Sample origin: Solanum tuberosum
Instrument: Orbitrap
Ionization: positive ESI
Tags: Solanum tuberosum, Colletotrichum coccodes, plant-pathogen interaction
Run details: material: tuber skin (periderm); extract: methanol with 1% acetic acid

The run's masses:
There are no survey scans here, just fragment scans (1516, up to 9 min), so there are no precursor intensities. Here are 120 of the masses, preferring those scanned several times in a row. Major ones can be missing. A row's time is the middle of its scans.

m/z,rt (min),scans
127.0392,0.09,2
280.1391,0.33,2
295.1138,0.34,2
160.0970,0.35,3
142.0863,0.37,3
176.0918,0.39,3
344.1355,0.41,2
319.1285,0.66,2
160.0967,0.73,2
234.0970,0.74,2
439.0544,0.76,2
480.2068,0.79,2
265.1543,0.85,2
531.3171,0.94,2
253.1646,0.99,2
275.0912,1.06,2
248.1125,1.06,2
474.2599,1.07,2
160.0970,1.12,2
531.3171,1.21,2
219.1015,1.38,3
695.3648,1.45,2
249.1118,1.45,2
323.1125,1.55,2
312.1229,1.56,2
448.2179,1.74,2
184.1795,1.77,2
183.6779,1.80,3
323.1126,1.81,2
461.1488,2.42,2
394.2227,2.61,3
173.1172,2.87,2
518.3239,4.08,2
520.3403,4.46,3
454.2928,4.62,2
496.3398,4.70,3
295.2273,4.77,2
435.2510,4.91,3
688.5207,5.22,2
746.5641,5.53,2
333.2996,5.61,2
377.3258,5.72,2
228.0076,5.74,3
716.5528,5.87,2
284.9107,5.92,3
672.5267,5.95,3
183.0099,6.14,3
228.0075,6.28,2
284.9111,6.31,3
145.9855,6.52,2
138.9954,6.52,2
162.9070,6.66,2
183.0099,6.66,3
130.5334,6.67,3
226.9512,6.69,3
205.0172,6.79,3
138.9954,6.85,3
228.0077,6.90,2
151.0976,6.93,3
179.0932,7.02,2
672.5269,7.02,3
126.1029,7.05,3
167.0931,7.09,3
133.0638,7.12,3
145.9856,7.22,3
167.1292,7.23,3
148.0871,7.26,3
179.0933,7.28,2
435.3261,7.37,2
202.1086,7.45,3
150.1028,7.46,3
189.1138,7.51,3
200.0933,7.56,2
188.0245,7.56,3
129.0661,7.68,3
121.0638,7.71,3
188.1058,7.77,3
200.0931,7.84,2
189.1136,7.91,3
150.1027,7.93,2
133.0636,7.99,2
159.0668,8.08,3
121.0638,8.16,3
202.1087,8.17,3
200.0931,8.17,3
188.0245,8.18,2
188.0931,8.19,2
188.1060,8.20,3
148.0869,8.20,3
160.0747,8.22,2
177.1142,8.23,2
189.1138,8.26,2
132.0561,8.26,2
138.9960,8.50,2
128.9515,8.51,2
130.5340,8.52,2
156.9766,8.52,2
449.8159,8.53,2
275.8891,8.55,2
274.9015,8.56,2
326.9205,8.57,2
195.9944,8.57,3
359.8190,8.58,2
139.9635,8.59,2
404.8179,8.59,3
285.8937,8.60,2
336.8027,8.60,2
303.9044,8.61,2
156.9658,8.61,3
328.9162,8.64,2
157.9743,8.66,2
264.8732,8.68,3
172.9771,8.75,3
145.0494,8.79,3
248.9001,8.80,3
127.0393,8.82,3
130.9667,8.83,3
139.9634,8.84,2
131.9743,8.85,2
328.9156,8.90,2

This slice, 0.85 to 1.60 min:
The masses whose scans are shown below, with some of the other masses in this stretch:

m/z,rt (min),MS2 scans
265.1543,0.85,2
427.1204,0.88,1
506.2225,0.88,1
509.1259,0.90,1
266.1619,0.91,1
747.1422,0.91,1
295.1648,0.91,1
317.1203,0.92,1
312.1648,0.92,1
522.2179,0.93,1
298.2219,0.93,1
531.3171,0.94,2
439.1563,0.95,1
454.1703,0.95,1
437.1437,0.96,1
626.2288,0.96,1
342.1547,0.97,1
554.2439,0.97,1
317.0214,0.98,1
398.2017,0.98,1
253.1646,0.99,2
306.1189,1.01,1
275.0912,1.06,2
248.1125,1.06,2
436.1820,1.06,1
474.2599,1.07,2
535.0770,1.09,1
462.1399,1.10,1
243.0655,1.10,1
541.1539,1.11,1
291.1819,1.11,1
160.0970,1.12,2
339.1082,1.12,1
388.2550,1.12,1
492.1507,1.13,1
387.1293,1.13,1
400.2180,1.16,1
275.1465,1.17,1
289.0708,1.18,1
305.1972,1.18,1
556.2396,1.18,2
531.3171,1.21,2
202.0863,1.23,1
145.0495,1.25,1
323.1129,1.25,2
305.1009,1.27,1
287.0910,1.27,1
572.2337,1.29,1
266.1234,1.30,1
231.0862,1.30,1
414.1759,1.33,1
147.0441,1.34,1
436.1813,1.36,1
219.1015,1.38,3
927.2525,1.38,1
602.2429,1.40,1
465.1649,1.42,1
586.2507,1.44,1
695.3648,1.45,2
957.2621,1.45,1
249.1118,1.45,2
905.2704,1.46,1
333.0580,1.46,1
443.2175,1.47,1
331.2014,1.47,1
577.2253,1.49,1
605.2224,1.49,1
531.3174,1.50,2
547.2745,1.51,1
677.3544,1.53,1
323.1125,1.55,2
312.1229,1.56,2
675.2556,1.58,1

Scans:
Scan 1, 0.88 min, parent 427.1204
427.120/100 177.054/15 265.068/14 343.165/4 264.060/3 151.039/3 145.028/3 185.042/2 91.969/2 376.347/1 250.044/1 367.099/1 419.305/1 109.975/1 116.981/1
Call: Likely formula C17H24O11 ([M+Na]+, ion C17H24NaO11+). (p = 0.81).
Peak assignments:
- 427.120 precursor
- 367.099 C15H20NaO9+ (loss of C2H4O2)
- 265.068 C11H14NaO6+ (loss of C6H10O5)
- 264.060 C11H13NaO6+•
- 185.042 C6H10NaO5+
- 177.054 C10H9O3+
- 151.039 C8H7O3+
- 145.028 C9H5O2+

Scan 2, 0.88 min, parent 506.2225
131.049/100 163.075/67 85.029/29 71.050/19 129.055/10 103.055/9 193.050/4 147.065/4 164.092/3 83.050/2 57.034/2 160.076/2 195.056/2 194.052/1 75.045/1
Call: Likely formula C22H32O12 ([M+NH4]+, ion C22H36NO12+). (p = 0.99).
Chance of each structure for C22H32O12 [M+NH4]+:
- 19% COc1cc(C=CCO)ccc1OC1OC(COC2OC(C)C(O)C(O)C2O)C(O)C(O)C1O
- 81% something else
Peak assignments:
- 193.050 C10H9O4+
- 163.075 C10H11O2+
- 131.049 C9H7O+
- 129.055 C6H9O3+
- 103.055 C8H7+
- 85.029 C4H5O2+
- 71.050 C4H7O+

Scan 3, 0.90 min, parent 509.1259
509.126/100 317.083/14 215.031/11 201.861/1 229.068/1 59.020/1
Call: Composition C21H26NaO13+; not identified further. (p = 0.99).
Chance of each structure for C21H26O13 [M+Na]+:
- 7% Cc1cc(=O)c2c(O)cc(OC3OC(COC4OCC(O)C(O)C4O)C(O)C(O)C3O)cc2o1
- 4% Fabiatrin, COc1cc2ccc(=O)oc2cc1OC1OC(COC2OCC(O)C(O)C2O)C(O)C(O)C1O
- 89% something else
Peak assignments:
- 509.126 precursor
- 317.083 C11H18NaO9+ (loss of C10H8O4)
- 229.068 C8H14NaO6+
- 215.031 C10H8NaO4+

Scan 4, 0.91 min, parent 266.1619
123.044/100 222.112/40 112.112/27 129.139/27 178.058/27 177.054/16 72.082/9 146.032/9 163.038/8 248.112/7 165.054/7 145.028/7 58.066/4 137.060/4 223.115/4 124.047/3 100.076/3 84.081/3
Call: Low-mass fragments fit 129.139 C7H17N2+, 112.112 C7H14N+, 72.082 C4H10N+. No confident formula. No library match.

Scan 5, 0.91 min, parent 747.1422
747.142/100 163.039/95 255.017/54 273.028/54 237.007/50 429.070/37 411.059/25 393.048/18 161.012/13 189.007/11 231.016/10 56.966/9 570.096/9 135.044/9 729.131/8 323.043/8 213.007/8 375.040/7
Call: Ranked ion formulas (unconfirmed): C22H39N2O22S2+, score 0.21. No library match.

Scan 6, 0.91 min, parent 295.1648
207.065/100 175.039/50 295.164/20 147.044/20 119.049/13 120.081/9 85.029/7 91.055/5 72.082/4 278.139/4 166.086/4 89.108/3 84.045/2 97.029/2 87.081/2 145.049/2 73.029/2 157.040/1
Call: Likely Sinapoylputrescine, COc1cc(C=CC(=O)NCCCCN)cc(OC)c1O (C15H22N2O4, [M+H]+). (p = 0.72).
Chance of each structure for C15H22N2O4 [M+H]+:
- 72% Sinapoylputrescine, COc1cc(C=CC(=O)NCCCCN)cc(OC)c1O
- 28% something else
Peak assignments:
- 295.164 precursor
- 207.065 C11H11O4+ from *C(=O)C=Cc1cc(OC)c(O)c(OC)c1
- 147.044 C9H7O2+ coumaroyl acylium
- 120.081 C8H10N+ (loss of C7H13NO4)
- 119.049 C8H7O+ (loss of C7H16N2O3)
- 91.055 C7H7+ benzyl/tropylium
- 85.029 C4H5O2+
- 72.082 C4H10N+ from *CCCCN

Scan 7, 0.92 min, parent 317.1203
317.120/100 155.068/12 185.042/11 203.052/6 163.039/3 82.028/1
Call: Likely formula C12H22O8 ([M+Na]+, ion C12H22NaO8+). (p = 0.73).
Chance of each structure for C12H22O8 [M+Na]+:
- 24% CC(CCC(=O)O)COC1OC(CO)C(O)C(O)C1O
- 3% CC(C)(C)C(O)C(=O)OC1OC(CO)C(O)C(O)C1O (in silico)
- 73% something else
Peak assignments:
- 317.120 precursor
- 203.052 C6H12NaO6+ (loss of C6H10O2)
- 185.042 C6H10NaO5+ (loss of C6H12O3)
- 163.039 C9H7O3+
- 155.068 C6H12NaO3+ (loss of C6H10O5)

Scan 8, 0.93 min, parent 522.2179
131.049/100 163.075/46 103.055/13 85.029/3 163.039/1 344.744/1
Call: Likely formula C22H32O13 ([M+NH4]+, ion C22H36NO13+). (p = 1.00).
Peak assignments:
- 163.075 C10H11O2+
- 131.049 C9H7O+
- 103.055 C8H7+

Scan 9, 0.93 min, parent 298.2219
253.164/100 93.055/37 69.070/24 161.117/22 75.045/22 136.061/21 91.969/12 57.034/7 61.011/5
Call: Ion formula probably C13H32NO6+. (p = 0.53).
Peak assignments:
- 253.164 C11H25O6+ (loss of C2H7N)
- 161.117 C8H17O3+
- 93.055 C3H9O3+
- 75.045 C3H7O2+
- 69.070 C5H9+
- 57.034 C3H5O+

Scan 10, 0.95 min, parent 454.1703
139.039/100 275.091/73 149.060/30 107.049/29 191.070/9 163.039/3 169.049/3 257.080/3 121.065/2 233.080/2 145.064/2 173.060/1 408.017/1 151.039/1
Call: [M+NH4]+ of C21H24O10; probably OCC1OC(Oc2cc(O)c3c(c2)OC(c2ccc(O)cc2)C(O)C3)C(O)C(O)C1O or a near isomer. (p = 0.90). Likely class: Flavonoids.
Chance of each structure for C21H24O10 [M+NH4]+:
- 25% OCC1OC(Oc2cc(O)c3c(c2)OC(c2ccc(O)cc2)C(O)C3)C(O)C(O)C1O
- 4% O=C(Cc1ccc(O)cc1)Cc1c(O)cc(O)cc1OC1OC(CO)C(O)C(O)C1O
- 71% something else
Peak assignments:
- 275.091 C15H15O5+ (loss of C6H13NO5)
- 191.070 C11H11O3+
- 149.060 C9H9O2+
- 139.039 C7H7O3+
- 107.049 C7H7O+

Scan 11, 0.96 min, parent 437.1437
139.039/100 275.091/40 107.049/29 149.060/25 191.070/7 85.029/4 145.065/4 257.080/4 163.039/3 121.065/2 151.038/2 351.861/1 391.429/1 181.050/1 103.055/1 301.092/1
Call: Comes out with scan 10, and the two masses fit one molecule, C21H24O10, as [M+NH4]+ there and [M+H]+ here. [M+H]+ of C21H24O10; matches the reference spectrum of OCC1OC(Oc2cc(O)c3c(c2)OC(c2ccc(O)cc2)C(O)C3)C(O)C(O)C1O. Isomers are not excluded. Class: Phenylpropanoids and polyketides / Flavonoids.
Peak assignments:
- 275.091 C15H15O5+ (loss of C6H10O5)
- 191.070 C11H11O3+
- 149.060 C9H9O2+
- 145.065 C10H9O+
- 139.039 C7H7O3+
- 121.065 C8H9O+
- 107.049 C7H7O+

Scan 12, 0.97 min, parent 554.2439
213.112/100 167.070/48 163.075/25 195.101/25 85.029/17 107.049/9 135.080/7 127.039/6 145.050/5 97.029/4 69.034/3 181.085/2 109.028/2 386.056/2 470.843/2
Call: Composition C23H40NO14+; not identified further. (p = 1.00).
Peak assignments:
- 213.112 C11H17O4+
- 195.101 C11H15O3+
- 167.070 C9H11O3+
- 163.075 C10H11O2+
- 145.050 C6H9O4+
- 135.080 C9H11O+
- 127.039 C6H7O3+
- 107.049 C7H7O+
- 97.029 C5H5O2+
- 85.029 C4H5O2+

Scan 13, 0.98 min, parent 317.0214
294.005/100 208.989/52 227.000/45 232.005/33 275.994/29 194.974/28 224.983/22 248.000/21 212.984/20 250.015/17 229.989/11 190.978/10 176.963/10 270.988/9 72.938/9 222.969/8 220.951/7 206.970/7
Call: Reads as iron adduct ion (FeC13H13N2O4+). (p = 0.85)

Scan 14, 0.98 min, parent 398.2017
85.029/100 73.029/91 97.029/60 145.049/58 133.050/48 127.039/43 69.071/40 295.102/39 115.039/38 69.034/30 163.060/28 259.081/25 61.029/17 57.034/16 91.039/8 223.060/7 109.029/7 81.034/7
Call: Tentatively C=C(C)CCOC1OC(COC2OCC(O)C(O)C2O)C(O)C(O)C1O or a related isomer (C16H28O10, [M+NH4]+). (p = 0.52). Likely class: Fatty Acyls.
Peak assignments:
- 295.102 C11H19O9+ (loss of C5H13NO)
- 163.060 C6H11O5+
- 145.049 C6H9O4+
- 133.050 C5H9O4+
- 127.039 C6H7O3+
- 115.039 C5H7O3+
- 109.029 C6H5O2+
- 97.029 C5H5O2+
- 91.039 C3H7O3+
- 85.029 C4H5O2+
- 81.034 C5H5O+
- 73.029 C3H5O2+
- 69.071 C5H9+
- 69.034 C4H5O+
- 61.029 C2H5O2+
- 57.034 C3H5O+

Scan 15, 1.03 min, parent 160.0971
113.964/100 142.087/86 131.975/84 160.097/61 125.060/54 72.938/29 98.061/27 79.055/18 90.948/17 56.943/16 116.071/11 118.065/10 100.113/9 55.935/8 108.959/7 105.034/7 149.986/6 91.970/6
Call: Ion formula probably C7H14NO3+.

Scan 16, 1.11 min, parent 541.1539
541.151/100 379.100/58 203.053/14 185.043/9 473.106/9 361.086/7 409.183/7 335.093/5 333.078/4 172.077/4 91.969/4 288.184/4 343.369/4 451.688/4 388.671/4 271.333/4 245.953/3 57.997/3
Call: Likely formula C22H30O14 ([M+Na]+, ion C22H30NaO14+). (p = 0.94).
Peak assignments:
- 541.151 precursor
- 409.183 C19H30NaO8+ (loss of C3O6)
- 379.100 C16H20NaO9+ (loss of C6H10O5)
- 335.093 C20H15O5+
- 333.078 C11H18NaO10+
- 203.053 C6H12NaO6+
- 185.043 C6H10NaO5+

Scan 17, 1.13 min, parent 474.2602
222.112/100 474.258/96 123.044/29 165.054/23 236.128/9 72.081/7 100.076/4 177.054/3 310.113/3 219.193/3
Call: Likely Di-dihydrocaffeoyl spermidine, O=C(CCc1ccc(O)c(O)c1)NCCCCNCCCNC(=O)CCc1ccc(O)c(O)c1 (C25H35N3O6, [M+H]+). (p = 0.82). Likely class: Phenols.
Chance of each structure for C25H35N3O6 [M+H]+:
- 82% Di-dihydrocaffeoyl spermidine, O=C(CCc1ccc(O)c(O)c1)NCCCCNCCCNC(=O)CCc1ccc(O)c(O)c1
- 6% NCCCCN(CCCNC(=O)CCc1ccc(O)c(O)c1)C(=O)CCc1ccc(O)c(O)c1
- 3% NCCCNCCCCN(C(=O)CCc1ccc(O)c(O)c1)C(=O)CCc1ccc(O)c(O)c1
- 3% NCCCN(CCCCNC(=O)CCc1ccc(O)c(O)c1)C(=O)CCc1ccc(O)c(O)c1
- 6% something else
Peak assignments:
- 474.258 precursor
- 236.128 C13H18NO3+ from *CCCCNC(=O)CCc1ccc(O)c(O)c1
- 222.112 C12H16NO3+ from *CCCNC(=O)CCc1ccc(O)c(O)c1
- 165.054 C9H9O3+ from *C(=O)CCc1ccc(O)c(O)c1
- 123.044 C7H7O2+ from *Cc1ccc(O)c(O)c1
- 72.081 C4H10N+

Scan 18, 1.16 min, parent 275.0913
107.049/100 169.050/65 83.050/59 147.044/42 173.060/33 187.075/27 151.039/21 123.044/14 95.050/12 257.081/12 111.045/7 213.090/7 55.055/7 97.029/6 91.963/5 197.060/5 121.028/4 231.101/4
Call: Composition C15H15O5+; not identified further. (p = 0.99).
Peak assignments:
- 257.081 C15H13O4+ (loss of H2O)
- 213.090 C14H13O2+ (loss of CH2O3)
- 197.060 C13H9O2+ (loss of C2H6O3)
- 187.075 C12H11O2+ (loss of C3H4O3)
- 173.060 C11H9O2+ (loss of C4H6O3)
- 169.050 C8H9O4+ (loss of C7H6O)
- 151.039 C8H7O3+ (loss of C7H8O2)
- 147.044 C9H7O2+ (loss of C6H8O3)
- 123.044 C7H7O2+ (loss of C8H8O3)
- 121.028 C7H5O2+ (loss of C8H10O3)
- 111.045 C6H7O2+ (loss of C9H8O3)
- 107.049 C7H7O+ (loss of C8H8O4)
- 97.029 C5H5O2+ (loss of C10H10O3)
- 95.050 C6H7O+ (loss of C9H8O4)
- 83.050 C5H7O+ (loss of C10H8O4)
- 55.055 C4H7+

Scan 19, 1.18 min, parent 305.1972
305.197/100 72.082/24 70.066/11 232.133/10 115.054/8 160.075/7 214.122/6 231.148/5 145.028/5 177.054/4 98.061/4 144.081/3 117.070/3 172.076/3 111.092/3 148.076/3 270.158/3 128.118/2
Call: Ion formula probably C16H25N4O2+. (p = 0.69).
Peak assignments:
- 305.197 precursor
- 232.133 C14H18NO2+ (loss of C2H7N3)
- 214.122 C12H14N4+•
- 177.054 C8H7N3O2+•
- 172.076 C11H10NO+ (loss of C5H15N3O)
- 160.075 C10H10NO+ (loss of C6H15N3O)
- 148.076 C9H10NO+ (loss of C7H15N3O)
- 145.028 C9H5O2+ (loss of C7H20N4)
- 144.081 C10H10N+ (loss of C6H15N3O2)
- 128.118 C6H14N3+ (loss of C10H11NO2)
- 117.070 C9H9+ (loss of C7H16N4O2)
- 115.054 C9H7+ (loss of C7H18N4O2)
- 111.092 C6H11N2+ (loss of C10H14N2O2)
- 98.061 C5H8NO+
- 72.082 C4H10N+
- 70.066 C4H8N+

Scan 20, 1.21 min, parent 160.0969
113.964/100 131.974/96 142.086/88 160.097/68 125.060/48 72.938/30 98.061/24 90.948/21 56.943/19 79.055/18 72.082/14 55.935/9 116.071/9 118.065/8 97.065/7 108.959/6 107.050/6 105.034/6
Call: Ion formula probably C7H14NO3+.

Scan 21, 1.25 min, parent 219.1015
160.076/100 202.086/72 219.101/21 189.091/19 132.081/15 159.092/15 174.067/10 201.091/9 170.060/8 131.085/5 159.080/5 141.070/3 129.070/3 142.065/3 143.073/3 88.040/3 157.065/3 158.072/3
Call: Composition C13H15O3+; not identified further. This scan alone may not settle the call. Much of the strong signal is not assigned to this ion.

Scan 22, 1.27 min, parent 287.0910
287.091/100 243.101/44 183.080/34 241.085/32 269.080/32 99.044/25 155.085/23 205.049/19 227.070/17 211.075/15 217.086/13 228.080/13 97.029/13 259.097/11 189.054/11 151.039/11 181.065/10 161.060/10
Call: Ion formula probably C16H15O5+. (p = 0.54).
Peak assignments:
- 287.091 precursor
- 269.080 C16H13O4+ (loss of H2O)
- 259.097 C15H15O4+ (loss of CO)
- 243.101 C15H15O3+ (loss of CO2)
- 241.085 C15H13O3+ (loss of CH2O2)
- 227.070 C14H11O3+ (loss of C2H4O2)
- 217.086 C13H13O3+ (loss of C3H2O2)
- 211.075 C14H11O2+ (loss of C2H4O3)
- 205.049 C11H9O4+ (loss of C5H6O)
- 189.054 C11H9O3+ (loss of C5H6O2)
- 183.080 C13H11O+ (loss of C3H4O4)
- 181.065 C13H9O+ (loss of C3H6O4)
- 161.060 C10H9O2+ (loss of C6H6O3)
- 155.085 C12H11+ (loss of C4H4O5)
- 151.039 C8H7O3+ (loss of C8H8O2)
- 99.044 C5H7O2+ (loss of C11H8O3)
- 97.029 C5H5O2+ (loss of C11H10O3)

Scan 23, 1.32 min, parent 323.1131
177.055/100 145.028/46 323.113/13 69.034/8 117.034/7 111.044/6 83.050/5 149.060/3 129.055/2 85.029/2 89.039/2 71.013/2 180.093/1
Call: Tentatively COc1cc(C=CC(=O)OC2C(C)OC(O)C(O)C2O)ccc1O or a related isomer (C16H20O8, [M+H-H2O]+). (p = 0.52). Likely class: Cinnamic acids and derivatives.
Chance of each structure for C16H20O8 [M+H-H2O]+:
- 40% COc1cc(C=CC(=O)OC2C(C)OC(O)C(O)C2O)ccc1O
- 6% COc1cc(C=CC(=O)OC2C(O)C(C)OC(O)C2O)ccc1O
- 6% COc1cc(C=CC(=O)OC2C(O)OC(C)C(O)C2O)ccc1O
- 48% something else
Peak assignments:
- 323.113 precursor
- 177.055 C10H9O3+ (loss of C6H10O4)
- 145.028 C9H5O2+ (loss of C7H14O5)
- 117.034 C8H5O+
- 111.044 C6H7O2+
- 83.050 C5H7O+
- 69.034 C4H5O+

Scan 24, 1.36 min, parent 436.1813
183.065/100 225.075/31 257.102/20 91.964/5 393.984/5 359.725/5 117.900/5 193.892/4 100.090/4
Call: Ranked ion formulas (unconfirmed): C18H30NO11+, score 0.74. If right, neutral C18H26O11, [M+NH4]+. If C18H30NO11+: peaks explained: 257.102 C12H17O6+, 225.075 C11H13O5+, 183.065 C9H11O4+. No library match.

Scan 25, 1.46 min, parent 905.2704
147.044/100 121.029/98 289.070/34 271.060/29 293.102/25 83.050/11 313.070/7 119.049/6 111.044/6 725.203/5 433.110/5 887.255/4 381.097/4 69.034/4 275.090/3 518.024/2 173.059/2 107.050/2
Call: Likely formula C42H48O22 ([M+H]+, ion C42H49O22+). (p = 0.94).
Peak assignments:
- 433.110 C28H17O5+
- 313.070 C17H13O6+
- 293.102 C15H17O6+
- 289.070 C15H13O6+
- 271.060 C15H11O5+
- 147.044 C9H7O2+
- 121.029 C7H5O2+
- 119.049 C8H7O+
- 111.044 C6H7O2+
- 83.050 C5H7O+

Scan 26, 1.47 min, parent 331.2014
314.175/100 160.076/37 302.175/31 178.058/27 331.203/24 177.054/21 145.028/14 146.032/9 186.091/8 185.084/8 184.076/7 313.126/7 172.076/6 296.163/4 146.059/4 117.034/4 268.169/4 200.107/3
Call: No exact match. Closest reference: Piperine, O=C(C=CC=Cc1ccc2c(c1)OCO2)N1CCCCC1 ([M+NH4]+ 303.1703), shifted by +28.0313 (+C2H4). (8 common, 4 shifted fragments) So [M+NH4]+ of C19H23NO3. The formula is firmer than the structure.
Peak assignments:
- 331.203 precursor
- 314.175 C19H24NO3+ (loss of NH3)
- 302.175 C18H24NO3+ (loss of CH3N)
- 268.169 C18H22NO+ (loss of CH5NO2)
- 200.107 C13H14NO+ (loss of C6H13NO2)
- 186.091 C12H12NO+ (loss of C7H15NO2)
- 184.076 C12H10NO+ (loss of C7H17NO2)
- 172.076 C11H10NO+ (loss of C8H17NO2)
- 160.076 C10H10NO+ (loss of C9H17NO2)
- 146.059 C9H8NO+ (loss of C10H19NO2)

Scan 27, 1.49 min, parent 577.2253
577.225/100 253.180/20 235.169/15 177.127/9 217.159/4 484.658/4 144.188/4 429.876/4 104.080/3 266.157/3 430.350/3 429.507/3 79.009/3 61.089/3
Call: Likely formula C27H38O12 ([M+Na]+, ion C27H38NaO12+). (p = 0.89). Likely class: Lignan glycosides. This ion alone may not settle the call.
Peak assignments:
- 577.225 precursor
- 253.180 C15H25O3+
- 235.169 C15H23O2+
- 217.159 C15H21O+
- 177.127 C12H17O+

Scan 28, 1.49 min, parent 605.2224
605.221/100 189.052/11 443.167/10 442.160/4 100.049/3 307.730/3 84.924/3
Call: Likely formula C28H38O13 ([M+Na]+, ion C28H38NaO13+). (p = 0.83).
Chance of each structure for C28H38O13 [M+Na]+:
- 18% 5,5'-Dimethoxylariciresinol 4-O-glucoside, COc1cc(CC2COC(c3cc(OC)c(OC4OC(CO)C(O)C(O)C4O)c(OC)c3)C2CO)cc(OC)c1O
- 8% Tortoside B (Manglieside E), COc1cc(C2OCC(Cc3cc(OC)c(OC4OC(CO)C(O)C(O)C4O)c(OC)c3)C2CO)cc(OC)c1O
- 74% something else
Peak assignments:
- 605.221 precursor
- 443.167 C22H28NaO8+ (loss of C6H10O5)
- 442.160 C22H27NaO8+•
- 189.052 C9H10NaO3+

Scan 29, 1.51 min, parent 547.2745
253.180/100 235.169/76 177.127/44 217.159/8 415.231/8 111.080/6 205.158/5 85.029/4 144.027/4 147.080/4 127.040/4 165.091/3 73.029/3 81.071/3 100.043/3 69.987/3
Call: Likely formula C26H42O12 ([M+H]+, ion C26H43O12+). (p = 0.99).
Chance of each structure for C26H42O12 [M+H]+:
- 12% CC1=C2CC(C(C)(CO)OC3OC(COC4OCC(O)C(O)C4O)C(O)C(O)C3O)CCC2(C)CCC1=O (in silico)
- 4% CC1=CC(=O)CC(C)C12CCC(C(C)(O)COC1OC(COC3OCC(O)C(O)C3O)C(O)C(O)C1O)C2 (in silico)
- 84% something else
Peak assignments:
- 253.180 C15H25O3+
- 235.169 C15H23O2+
- 217.159 C15H21O+
- 205.158 C14H21O+
- 177.127 C12H17O+
- 111.080 C7H11O+
- 85.029 C4H5O2+

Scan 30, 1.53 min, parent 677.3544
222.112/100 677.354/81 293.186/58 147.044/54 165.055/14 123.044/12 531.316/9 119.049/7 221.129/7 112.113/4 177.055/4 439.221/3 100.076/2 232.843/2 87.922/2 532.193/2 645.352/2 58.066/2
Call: Likely formula C37H48N4O8 ([M+H]+, ion C37H49N4O8+). (p = 0.97). Likely class: Phenols.
Peak assignments:
- 677.354 precursor
- 293.186 C16H25N2O3+
- 222.112 C12H16NO3+
- 221.129 C12H17N2O2+
- 165.055 C9H9O3+
- 147.044 C9H7O2+
- 123.044 C7H7O2+
- 119.049 C8H7O+

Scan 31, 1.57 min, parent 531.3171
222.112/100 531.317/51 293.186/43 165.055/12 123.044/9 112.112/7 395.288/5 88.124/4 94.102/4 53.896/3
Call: Likely Kukoamine A, O=C(CCc1ccc(O)c(O)c1)NCCCNCCCCNCCCNC(=O)CCc1ccc(O)c(O)c1 (C28H42N4O6, [M+H]+). (p = 0.82). Likely class: Phenols.
Chance of each structure for C28H42N4O6 [M+H]+:
- 82% Kukoamine A, O=C(CCc1ccc(O)c(O)c1)NCCCNCCCCNCCCNC(=O)CCc1ccc(O)c(O)c1
- 14% Kukoamine B, NCCCN(CCCCNCCCNC(=O)CCc1ccc(O)c(O)c1)C(=O)CCc1ccc(O)c(O)c1
- 4% something else
Peak assignments:
- 531.317 precursor
- 293.186 C16H25N2O3+ from *CCCCNCCCNC(=O)CCc1ccc(O)c(O)c1
- 222.112 C12H16NO3+ from *CCCNC(=O)CCc1ccc(O)c(O)c1
- 165.055 C9H9O3+ from *C(=O)CCc1ccc(O)c(O)c1
- 123.044 C7H7O2+ from *Cc1ccc(O)c(O)c1
- 112.112 C7H14N+

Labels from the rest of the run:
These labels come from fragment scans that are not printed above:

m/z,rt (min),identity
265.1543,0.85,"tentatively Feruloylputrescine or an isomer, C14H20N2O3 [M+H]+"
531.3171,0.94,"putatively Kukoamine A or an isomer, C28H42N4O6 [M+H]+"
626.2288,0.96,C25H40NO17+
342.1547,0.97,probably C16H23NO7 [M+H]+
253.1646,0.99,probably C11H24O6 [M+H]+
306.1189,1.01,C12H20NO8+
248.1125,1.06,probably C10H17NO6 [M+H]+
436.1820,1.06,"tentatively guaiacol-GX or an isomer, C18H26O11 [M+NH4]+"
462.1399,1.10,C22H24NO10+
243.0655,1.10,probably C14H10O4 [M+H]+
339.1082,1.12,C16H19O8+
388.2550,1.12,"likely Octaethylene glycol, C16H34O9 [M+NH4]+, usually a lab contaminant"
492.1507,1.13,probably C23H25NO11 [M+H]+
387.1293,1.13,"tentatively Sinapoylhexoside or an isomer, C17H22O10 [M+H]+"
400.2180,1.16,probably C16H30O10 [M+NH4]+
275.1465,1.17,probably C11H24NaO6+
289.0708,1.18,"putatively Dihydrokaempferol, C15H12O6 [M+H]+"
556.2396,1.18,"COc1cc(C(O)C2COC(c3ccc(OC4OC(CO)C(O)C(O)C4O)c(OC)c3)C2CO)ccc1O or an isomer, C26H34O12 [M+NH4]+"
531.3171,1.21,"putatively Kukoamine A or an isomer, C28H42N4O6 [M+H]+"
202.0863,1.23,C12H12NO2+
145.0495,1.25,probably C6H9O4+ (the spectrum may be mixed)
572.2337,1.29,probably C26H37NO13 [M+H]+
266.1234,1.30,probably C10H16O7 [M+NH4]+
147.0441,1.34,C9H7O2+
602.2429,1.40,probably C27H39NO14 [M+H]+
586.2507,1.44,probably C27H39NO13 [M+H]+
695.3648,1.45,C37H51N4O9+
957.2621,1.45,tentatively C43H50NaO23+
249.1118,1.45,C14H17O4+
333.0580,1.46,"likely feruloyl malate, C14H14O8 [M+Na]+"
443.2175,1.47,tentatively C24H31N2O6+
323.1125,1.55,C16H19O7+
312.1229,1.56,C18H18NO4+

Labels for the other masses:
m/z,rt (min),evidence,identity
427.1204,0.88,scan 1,probably C17H24O11 [M+Na]+
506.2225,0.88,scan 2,probably C22H32O12 [M+NH4]+
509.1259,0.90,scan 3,C21H26NaO13+
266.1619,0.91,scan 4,unknown
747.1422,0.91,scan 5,unknown
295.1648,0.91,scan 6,"likely Sinapoylputrescine, C15H22N2O4 [M+H]+"
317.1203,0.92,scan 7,probably C12H22O8 [M+Na]+
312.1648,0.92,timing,probably [M+NH4]+ of the molecule that gives 317.1203 (C12H22O8)
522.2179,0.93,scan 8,probably C22H32O13 [M+NH4]+
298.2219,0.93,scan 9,tentatively C13H32NO6+
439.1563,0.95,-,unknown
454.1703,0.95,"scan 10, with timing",probably [M+NH4]+ of the molecule that gives 437.1437 (C21H24O10)
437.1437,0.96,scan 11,"putatively OCC1OC(Oc2cc(O)c3c(c2)OC(c2ccc(O)cc2)C(O)C3)C(O)C(O)C1O or an isomer, C21H24O10 [M+H]+"
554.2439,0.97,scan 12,C23H40NO14+
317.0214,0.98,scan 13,probably an iron adduct ion
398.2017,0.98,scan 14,"tentatively C=C(C)CCOC1OC(COC2OCC(O)C(O)C2O)C(O)C(O)C1O or an isomer, C16H28O10 [M+NH4]+"
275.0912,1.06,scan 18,C15H15O5+
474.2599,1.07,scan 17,"likely Di-dihydrocaffeoyl spermidine, C25H35N3O6 [M+H]+"
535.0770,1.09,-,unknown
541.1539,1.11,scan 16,probably C22H30O14 [M+Na]+
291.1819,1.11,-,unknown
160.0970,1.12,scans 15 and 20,tentatively C7H14NO3+
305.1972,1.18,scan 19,tentatively C16H25N4O2+
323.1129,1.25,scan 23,"tentatively COc1cc(C=CC(=O)OC2C(C)OC(O)C(O)C2O)ccc1O or an isomer, C16H20O8 [M+H-H2O]+"
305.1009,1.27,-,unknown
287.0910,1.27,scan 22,tentatively C16H15O5+
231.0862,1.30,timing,probably [M+H-H2O]+ of the molecule that gives 266.1234 (C10H16O7)
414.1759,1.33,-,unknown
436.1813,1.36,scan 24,unknown
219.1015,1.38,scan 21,probably C13H15O3+ (the spectrum may be mixed)
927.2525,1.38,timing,probably [M+Na]+ of the molecule that gives 905.2704 (C42H48O22)
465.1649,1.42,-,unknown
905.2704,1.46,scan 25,probably C42H48O22 [M+H]+
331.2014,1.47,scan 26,probably C19H23NO3 [M+NH4]+
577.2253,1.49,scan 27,probably C27H38O12 [M+Na]+
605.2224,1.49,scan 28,probably C28H38O13 [M+Na]+
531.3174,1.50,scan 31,"likely Kukoamine A, C28H42N4O6 [M+H]+"
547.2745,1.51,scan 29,probably C26H42O12 [M+H]+
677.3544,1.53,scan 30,probably C37H48N4O8 [M+H]+
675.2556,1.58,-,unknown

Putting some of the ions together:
- At 0.92 min, 2 masses probably come from one molecule, C12H22O8: 317.1203 [M+Na]+ and 312.1648 [M+NH4]+.
- At 0.96 min, 2 masses probably come from one molecule, putatively OCC1OC(Oc2cc(O)c3c(c2)OC(c2ccc(O)cc2)C(O)C3)C(O)C(O)C1O or an isomer (C21H24O10): 437.1437 [M+H]+ and 454.1703 [M+NH4]+.
- At 1.30 min, 2 masses probably come from one molecule, C10H16O7: 266.1234 [M+NH4]+ and 231.0862 [M+H-H2O]+.
- At 1.46 min, 2 masses probably come from one molecule, C42H48O22: 905.2704 [M+H]+ and 927.2525 [M+Na]+.